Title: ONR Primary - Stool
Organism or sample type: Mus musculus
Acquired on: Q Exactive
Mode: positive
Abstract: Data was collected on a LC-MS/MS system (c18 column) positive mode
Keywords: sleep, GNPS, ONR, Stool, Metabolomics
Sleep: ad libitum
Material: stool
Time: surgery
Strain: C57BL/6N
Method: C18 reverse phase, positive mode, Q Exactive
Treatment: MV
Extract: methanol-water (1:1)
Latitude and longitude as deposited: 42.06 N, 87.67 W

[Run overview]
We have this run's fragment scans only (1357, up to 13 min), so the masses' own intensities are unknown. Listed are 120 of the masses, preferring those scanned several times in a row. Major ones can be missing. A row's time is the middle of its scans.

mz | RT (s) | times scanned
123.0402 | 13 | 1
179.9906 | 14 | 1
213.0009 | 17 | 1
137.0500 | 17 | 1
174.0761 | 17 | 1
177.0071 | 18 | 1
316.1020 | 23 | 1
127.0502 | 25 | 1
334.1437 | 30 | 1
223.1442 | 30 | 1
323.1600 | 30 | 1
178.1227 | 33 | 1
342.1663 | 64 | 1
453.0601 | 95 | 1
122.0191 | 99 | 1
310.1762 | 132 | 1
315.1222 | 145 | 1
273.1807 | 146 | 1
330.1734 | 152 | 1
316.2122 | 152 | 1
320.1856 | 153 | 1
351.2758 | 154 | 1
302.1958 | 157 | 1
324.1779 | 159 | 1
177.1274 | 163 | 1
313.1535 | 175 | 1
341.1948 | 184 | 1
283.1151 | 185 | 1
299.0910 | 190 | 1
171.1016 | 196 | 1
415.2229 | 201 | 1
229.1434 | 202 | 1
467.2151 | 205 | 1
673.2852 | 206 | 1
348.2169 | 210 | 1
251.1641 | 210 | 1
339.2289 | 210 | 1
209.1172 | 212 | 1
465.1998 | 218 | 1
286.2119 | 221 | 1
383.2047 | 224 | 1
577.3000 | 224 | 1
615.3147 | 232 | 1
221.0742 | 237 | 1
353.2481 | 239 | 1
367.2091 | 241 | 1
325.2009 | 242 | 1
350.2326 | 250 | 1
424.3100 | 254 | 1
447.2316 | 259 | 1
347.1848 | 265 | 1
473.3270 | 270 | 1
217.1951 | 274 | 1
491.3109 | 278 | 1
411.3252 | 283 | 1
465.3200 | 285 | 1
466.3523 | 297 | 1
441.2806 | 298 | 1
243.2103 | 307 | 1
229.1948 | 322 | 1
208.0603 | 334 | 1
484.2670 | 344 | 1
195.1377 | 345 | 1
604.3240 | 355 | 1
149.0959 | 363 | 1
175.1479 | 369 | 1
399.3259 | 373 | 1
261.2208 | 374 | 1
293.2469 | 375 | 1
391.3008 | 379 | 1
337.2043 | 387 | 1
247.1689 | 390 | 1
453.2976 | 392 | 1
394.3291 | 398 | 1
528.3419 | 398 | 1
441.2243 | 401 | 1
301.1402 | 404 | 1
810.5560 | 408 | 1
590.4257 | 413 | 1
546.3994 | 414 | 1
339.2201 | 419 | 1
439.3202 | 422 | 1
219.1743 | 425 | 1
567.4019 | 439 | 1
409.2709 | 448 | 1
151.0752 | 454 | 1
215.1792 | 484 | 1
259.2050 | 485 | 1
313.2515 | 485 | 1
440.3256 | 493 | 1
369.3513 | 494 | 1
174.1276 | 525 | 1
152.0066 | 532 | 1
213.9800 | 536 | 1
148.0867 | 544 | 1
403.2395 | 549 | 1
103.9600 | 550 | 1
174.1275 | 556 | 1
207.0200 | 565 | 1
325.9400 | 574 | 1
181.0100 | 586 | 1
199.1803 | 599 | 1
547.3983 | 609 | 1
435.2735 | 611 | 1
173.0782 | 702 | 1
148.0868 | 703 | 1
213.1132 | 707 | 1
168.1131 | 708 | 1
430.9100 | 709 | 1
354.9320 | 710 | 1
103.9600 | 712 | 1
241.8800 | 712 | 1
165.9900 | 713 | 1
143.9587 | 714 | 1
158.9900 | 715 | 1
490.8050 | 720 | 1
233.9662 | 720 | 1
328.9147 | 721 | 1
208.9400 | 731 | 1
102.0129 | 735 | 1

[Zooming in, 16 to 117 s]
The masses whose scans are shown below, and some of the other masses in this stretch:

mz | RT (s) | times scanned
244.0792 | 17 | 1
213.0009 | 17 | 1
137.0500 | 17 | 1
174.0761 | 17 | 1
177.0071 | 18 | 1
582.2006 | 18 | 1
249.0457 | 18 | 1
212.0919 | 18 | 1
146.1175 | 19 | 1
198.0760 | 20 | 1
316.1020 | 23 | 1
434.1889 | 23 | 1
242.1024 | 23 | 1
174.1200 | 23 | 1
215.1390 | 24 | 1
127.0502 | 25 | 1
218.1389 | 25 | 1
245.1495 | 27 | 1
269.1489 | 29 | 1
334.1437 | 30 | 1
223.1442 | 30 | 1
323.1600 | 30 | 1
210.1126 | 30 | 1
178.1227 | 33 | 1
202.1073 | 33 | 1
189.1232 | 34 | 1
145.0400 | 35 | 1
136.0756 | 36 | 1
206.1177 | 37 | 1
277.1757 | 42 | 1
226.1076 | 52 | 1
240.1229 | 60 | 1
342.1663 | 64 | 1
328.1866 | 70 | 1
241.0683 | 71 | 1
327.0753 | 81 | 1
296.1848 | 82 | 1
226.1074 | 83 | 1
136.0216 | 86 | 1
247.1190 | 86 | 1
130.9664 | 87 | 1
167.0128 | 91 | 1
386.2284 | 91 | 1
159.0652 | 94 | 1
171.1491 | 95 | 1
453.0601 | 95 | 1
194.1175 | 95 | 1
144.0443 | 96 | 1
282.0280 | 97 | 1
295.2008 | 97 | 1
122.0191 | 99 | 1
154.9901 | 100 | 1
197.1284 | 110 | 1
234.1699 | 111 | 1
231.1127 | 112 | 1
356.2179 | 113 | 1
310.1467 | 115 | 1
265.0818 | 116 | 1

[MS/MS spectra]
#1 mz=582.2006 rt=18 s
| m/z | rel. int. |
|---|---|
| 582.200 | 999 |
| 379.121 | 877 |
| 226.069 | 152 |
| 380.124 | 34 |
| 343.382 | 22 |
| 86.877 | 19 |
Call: Tentatively COC1OC(CO)C(O)C(OC2OC(CO)C(O)C(O)C2OC2OC(CO)C(O)C(O)C2NC(C)=O)C1O or a related isomer (C21H37NO16, [M+Na]+).
Fragment ions: 226.069 C8H13NNaO5+; 379.121 C13H24NaO11+; 582.200 C21H37NNaO16+ (precursor)

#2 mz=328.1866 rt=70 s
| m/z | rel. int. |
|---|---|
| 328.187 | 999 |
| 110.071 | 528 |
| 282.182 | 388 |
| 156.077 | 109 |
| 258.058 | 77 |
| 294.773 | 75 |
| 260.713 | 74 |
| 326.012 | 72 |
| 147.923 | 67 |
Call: Tentative composition C15H26N3O5+.
Fragment ions: 110.071 C5H8N3+; 156.077 C6H10N3O2+; 282.182 C14H24N3O3+ loss of CH2O2; 328.187 C15H26N3O5+ (precursor)
Ranked candidates for C15H25N3O5 [M+H]+: O=C(CCCCCCC(O)CO)NC(Cc1cnc[nH]1)C(=O)O (in silico): 0.13; O=C(CC(O)CCCCCCO)NC(Cc1cnc[nH]1)C(=O)O (in silico): 0.03; something else: 0.84

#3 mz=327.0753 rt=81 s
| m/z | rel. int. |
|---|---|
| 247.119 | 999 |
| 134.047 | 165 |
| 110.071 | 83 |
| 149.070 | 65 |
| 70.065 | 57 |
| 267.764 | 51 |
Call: Tentative composition C12H15N4O5S+.
Fragment ions: 70.065 C4H8N+; 110.071 C5H8N3+; 134.047 C7H6N2O+•; 149.070 C8H9N2O+; 247.119 C12H15N4O2+ loss of SO3

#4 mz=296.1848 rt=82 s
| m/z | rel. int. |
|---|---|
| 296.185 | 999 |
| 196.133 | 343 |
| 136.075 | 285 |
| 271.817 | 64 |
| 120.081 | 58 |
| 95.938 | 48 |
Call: Likely formula C16H25NO4 ([M+H]+, ion C16H26NO4+).
Fragment ions: 120.081 C8H10N+; 136.075 C8H10NO+; 196.133 C11H18NO2+; 296.185 C16H26NO4+ (precursor)
Ranked candidates for C16H25NO4 [M+H]+: CN(C(=O)OC(C)(C)C)c1ccc(O)cc1CCCCO: 0.11; something else: 0.89

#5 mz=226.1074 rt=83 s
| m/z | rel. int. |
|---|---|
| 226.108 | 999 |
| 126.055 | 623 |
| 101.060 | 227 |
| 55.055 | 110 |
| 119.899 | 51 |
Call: Likely formula C11H15NO4 ([M+H]+, ion C11H16NO4+).
Fragment ions: 55.055 C4H7+; 101.060 C5H9O2+; 126.055 C6H8NO2+; 226.108 C11H16NO4+ (precursor)
Ranked candidates for C11H15NO4 [M+H]+: Cc1c(O)c(=O)ccn1C1CCC(CO)O1: 0.23; 5-(3-hydroxy-2-methyl-4-oxo-1-pyridinyl)pentanoic acid, Cc1c(O)c(=O)ccn1CCCCC(=O)O: 0.04; something else: 0.73

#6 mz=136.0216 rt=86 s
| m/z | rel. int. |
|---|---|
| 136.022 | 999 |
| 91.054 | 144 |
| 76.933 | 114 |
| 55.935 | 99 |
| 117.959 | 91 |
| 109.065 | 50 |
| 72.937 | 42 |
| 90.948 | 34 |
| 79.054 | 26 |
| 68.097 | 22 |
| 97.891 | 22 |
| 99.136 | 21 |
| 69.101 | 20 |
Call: Likely inorganic or metal-containing ion.

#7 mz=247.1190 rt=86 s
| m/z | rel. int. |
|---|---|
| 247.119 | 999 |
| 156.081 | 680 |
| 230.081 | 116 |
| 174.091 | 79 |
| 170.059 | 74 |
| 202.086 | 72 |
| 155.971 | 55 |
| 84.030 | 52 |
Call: Small ions: 156.081 C11H10N+. Candidate ion formulas, none certain: C12H15N4O2+ 0.50.

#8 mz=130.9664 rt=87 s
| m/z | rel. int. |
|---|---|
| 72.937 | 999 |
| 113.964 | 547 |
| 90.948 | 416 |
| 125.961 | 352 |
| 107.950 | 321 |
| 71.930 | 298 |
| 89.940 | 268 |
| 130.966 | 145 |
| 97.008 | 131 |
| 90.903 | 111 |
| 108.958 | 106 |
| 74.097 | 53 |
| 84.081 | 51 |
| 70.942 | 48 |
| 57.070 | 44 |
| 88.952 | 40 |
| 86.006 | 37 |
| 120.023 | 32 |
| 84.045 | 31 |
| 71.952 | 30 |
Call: Likely inorganic or metal-containing ion.

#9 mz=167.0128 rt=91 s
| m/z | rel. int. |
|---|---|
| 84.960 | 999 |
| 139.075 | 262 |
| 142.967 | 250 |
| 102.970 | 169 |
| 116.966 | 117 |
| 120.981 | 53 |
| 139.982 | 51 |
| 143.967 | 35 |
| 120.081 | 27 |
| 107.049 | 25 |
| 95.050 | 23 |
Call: Likely calcium adduct ion: CaC5H7N2O2+.

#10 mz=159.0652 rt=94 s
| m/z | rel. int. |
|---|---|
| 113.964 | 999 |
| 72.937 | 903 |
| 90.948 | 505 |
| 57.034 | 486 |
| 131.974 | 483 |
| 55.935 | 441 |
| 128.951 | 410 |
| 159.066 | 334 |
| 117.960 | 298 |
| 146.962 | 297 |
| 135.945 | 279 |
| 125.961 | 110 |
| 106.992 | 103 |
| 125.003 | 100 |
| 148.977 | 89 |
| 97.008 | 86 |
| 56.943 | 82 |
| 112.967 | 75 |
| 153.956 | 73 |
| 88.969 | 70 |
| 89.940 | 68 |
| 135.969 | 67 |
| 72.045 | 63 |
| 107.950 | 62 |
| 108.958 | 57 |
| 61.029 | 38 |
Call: Tentative composition C7H11O4+. A better scan would help confirm this. Much of the strong signal is not assigned to this ion.

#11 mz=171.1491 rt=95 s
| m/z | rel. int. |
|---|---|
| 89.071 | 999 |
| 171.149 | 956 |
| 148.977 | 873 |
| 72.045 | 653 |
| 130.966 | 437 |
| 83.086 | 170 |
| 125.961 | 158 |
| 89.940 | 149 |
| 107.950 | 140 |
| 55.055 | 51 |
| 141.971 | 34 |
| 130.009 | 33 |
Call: Tentatively 3-Cyclohexyl-1,1-dimethylurea, CN(C)C(=O)NC1CCCCC1 (C9H18N2O, [M+H]+).
Fragment ions: 55.055 C4H7+; 72.045 C3H6NO+ loss of C6H13N; 83.086 C6H11+ loss of C3H8N2O; 89.071 C3H9N2O+ loss of C6H10; 171.149 C9H19N2O+ (precursor)
Ranked candidates for C9H18N2O [M+H]+: 3-Cyclohexyl-1,1-dimethylurea, CN(C)C(=O)NC1CCCCC1: 0.60; something else: 0.40

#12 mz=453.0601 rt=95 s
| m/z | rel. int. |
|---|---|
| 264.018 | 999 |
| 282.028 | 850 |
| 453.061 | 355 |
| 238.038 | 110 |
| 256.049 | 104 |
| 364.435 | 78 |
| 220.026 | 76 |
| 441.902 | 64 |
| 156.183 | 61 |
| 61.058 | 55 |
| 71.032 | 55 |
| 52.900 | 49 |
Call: Candidate ion formulas, none certain: C18H17N2O10S+ 0.37.

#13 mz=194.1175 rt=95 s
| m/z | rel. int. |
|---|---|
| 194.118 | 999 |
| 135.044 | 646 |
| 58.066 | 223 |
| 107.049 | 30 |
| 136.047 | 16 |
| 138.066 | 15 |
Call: Likely formula C11H16NO2 ([M]+, ion C11H16NO2+).
Fragment ions: 58.066 C3H8N+; 107.049 C7H7O+ loss of C4H9NO; 135.044 C8H7O2+ loss of C3H9N; 194.118 C11H16NO2+ (precursor)
Ranked candidates for C11H16NO2 [M]+: (4-carboxyphenyl)methyl-trimethylazanium, C[N+](C)(C)Cc1ccc(C(=O)O)cc1: 0.50; (3-carboxyphenyl)methyl-trimethylazanium, C[N+](C)(C)Cc1cccc(C(=O)O)c1: 0.06; something else: 0.44

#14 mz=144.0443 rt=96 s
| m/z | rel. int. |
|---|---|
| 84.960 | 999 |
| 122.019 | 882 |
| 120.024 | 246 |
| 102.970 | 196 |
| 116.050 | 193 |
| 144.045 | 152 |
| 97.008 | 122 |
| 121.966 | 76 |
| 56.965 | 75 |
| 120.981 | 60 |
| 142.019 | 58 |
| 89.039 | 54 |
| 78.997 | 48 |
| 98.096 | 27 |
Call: Tentative composition C9H6NO+. A better scan would help confirm this. Much of the strong signal is not assigned to this ion.

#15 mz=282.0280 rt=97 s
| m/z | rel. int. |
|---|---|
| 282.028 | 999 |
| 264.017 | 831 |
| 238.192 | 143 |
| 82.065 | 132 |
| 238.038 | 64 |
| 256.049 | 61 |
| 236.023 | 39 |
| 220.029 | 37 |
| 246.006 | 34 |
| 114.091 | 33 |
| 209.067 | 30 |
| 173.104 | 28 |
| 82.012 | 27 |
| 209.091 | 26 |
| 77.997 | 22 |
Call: Mass differences fit H2O to 264.017. Candidate ion formulas, none certain: C8H12NO8S+ 0.73. Top candidate: [M+H]+ of C8H11NO8S. If C8H12NO8S+: fragment formulas: 264.017 C8H10NO7S+, 246.006 C8H8NO6S+, 238.038 C7H12NO6S+, 236.023 C7H10NO6S+, 82.065 C5H8N+.

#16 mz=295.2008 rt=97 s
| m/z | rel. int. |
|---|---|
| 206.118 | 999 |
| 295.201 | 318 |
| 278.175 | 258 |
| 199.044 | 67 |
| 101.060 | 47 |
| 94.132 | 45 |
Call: Tentative composition C16H27N2O3+. A better scan would help confirm this.
Fragment ions: 101.060 C5H9O2+; 206.118 C12H16NO2+ loss of C4H11NO; 278.175 C16H24NO3+ loss of NH3; 295.201 C16H27N2O3+ (precursor)

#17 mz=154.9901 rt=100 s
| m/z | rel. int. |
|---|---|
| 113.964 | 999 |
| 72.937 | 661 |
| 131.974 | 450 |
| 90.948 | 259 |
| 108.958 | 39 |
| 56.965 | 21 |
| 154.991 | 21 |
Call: Likely inorganic or metal-containing ion.

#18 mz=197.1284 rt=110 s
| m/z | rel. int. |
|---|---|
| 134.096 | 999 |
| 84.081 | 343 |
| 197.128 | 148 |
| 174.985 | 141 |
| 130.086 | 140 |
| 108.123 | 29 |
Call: [M+H]+ of C10H16N2O2, probably alpha-Amino-1H-pyrrole-1-hexanoic acid, NC(CCCCn1cccc1)C(=O)O.
Fragment ions: 84.081 C5H10N+; 130.086 C6H12NO2+ (*CCCCC(N)C(=O)O); 134.096 C9H12N+ loss of CH5NO2; 197.128 C10H17N2O2+ (precursor)
Ranked candidates for C10H16N2O2 [M+H]+: alpha-Amino-1H-pyrrole-1-hexanoic acid, NC(CCCCn1cccc1)C(=O)O: 0.72; something else: 0.28

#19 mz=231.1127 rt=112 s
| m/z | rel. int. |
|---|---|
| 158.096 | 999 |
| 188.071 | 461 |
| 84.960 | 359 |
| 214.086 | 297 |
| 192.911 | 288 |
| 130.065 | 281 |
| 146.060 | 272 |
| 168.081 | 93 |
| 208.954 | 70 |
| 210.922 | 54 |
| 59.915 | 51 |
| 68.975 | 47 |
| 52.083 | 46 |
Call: [M+H]+ of C13H14N2O2, probably Tetrahydroharman-3-carboxylic acid, CC1NC(C(=O)O)Cc2c1[nH]c1ccccc21. Class: Harmala alkaloids.
Fragment ions: 130.065 C9H8N+ indolylmethyl (quinolinium); 146.060 C9H8NO+ loss of C4H7NO; 158.096 C11H12N+ loss of C2H3NO2; 168.081 C12H10N+ loss of CH5NO2; 188.071 C11H10NO2+ loss of C2H5N; 214.086 C13H12NO2+ loss of NH3
Ranked candidates for C13H14N2O2 [M+H]+: Tetrahydroharman-3-carboxylic acid, CC1NC(C(=O)O)Cc2c1[nH]c1ccccc21: 0.85; something else: 0.15

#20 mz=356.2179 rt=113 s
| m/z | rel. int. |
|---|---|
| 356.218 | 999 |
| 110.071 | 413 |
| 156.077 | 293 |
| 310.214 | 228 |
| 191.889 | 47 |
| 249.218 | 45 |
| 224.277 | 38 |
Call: Tentative composition C17H30N3O5+. A better scan would help confirm this.
Fragment ions: 110.071 C5H8N3+; 156.077 C6H10N3O2+; 356.218 C17H30N3O5+ (precursor)

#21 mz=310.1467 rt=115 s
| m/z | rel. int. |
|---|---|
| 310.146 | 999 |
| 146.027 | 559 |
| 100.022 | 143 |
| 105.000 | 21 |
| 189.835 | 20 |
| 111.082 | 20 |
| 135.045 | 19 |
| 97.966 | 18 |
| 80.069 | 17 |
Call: Tentative composition C16H24NO3S+. A better scan would help confirm this.
Fragment ions: 100.022 C4H6NS+; 146.027 C5H8NO2S+; 310.146 C16H24NO3S+ (precursor)
Ranked candidates for C16H23NO3S [M+H]+: CCC(C)(C)c1ccc(OCC2NC(C(=O)O)CS2)cc1: 0.15; Cc1ccc(C(C)(C)C)c(OCC2NC(C(=O)O)CS2)c1: 0.03; something else: 0.82

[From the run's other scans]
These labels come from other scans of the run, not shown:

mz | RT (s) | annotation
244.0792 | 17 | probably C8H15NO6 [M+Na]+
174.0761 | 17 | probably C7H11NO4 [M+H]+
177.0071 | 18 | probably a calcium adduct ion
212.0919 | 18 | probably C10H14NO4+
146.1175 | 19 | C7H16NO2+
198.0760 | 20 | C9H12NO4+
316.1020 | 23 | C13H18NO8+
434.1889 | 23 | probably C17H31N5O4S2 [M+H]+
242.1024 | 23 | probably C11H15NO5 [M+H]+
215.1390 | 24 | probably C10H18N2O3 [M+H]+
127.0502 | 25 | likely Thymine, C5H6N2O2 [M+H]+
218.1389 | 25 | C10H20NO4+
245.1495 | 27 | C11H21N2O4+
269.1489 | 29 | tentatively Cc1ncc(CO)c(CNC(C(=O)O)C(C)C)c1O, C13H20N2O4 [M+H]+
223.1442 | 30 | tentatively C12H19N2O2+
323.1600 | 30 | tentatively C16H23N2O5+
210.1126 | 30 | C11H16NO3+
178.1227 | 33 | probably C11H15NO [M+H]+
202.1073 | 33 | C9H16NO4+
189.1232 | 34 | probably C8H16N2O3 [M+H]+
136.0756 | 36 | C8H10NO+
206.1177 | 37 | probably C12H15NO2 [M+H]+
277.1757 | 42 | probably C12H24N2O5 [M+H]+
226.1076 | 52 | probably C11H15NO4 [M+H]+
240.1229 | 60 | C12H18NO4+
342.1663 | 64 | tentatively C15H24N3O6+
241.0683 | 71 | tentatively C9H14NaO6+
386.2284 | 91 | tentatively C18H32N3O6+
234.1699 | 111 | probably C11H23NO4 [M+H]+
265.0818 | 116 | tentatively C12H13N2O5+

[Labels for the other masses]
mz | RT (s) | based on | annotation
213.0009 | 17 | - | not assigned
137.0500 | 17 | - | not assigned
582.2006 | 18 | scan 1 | tentatively COC1OC(CO)C(O)C(OC2OC(CO)C(O)C(O)C2OC2OC(CO)C(O)C(O)C2NC(C)=O)C1O or an isomer, C21H37NO16 [M+Na]+
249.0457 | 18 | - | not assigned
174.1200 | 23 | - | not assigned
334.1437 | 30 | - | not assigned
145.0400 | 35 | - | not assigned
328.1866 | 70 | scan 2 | tentatively C15H26N3O5+
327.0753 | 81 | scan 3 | tentatively C12H15N4O5S+
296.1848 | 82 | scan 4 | probably C16H25NO4 [M+H]+
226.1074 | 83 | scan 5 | probably C11H15NO4 [M+H]+
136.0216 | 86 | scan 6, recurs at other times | probably an inorganic or metal-containing ion (perhaps background, or a peak's tail)
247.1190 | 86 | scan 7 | not assigned
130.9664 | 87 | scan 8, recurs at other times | probably an inorganic or metal-containing ion (perhaps background, or a peak's tail)
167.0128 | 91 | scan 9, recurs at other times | probably a calcium adduct ion (perhaps background, or a peak's tail)
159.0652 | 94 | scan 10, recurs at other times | tentatively C7H11O4+ (the spectrum may be mixed) (perhaps background, or a peak's tail)
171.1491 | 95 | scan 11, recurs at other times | tentatively 3-Cyclohexyl-1,1-dimethylurea, C9H18N2O [M+H]+ (perhaps background, or a peak's tail)
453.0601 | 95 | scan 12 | not assigned
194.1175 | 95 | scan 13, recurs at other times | probably C11H16NO2 [M]+ (perhaps background, or a peak's tail)
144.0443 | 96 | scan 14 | tentatively C9H6NO+ (the spectrum may be mixed)
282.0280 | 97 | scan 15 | not assigned
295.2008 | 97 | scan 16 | tentatively C16H27N2O3+
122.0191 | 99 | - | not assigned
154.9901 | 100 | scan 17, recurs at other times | probably an inorganic or metal-containing ion (perhaps background, or a peak's tail)
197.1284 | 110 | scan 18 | likely alpha-Amino-1H-pyrrole-1-hexanoic acid, C10H16N2O2 [M+H]+
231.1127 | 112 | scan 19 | likely Tetrahydroharman-3-carboxylic acid, C13H14N2O2 [M+H]+
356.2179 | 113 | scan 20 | tentatively C17H30N3O5+
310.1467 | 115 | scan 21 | tentatively C16H24NO3S+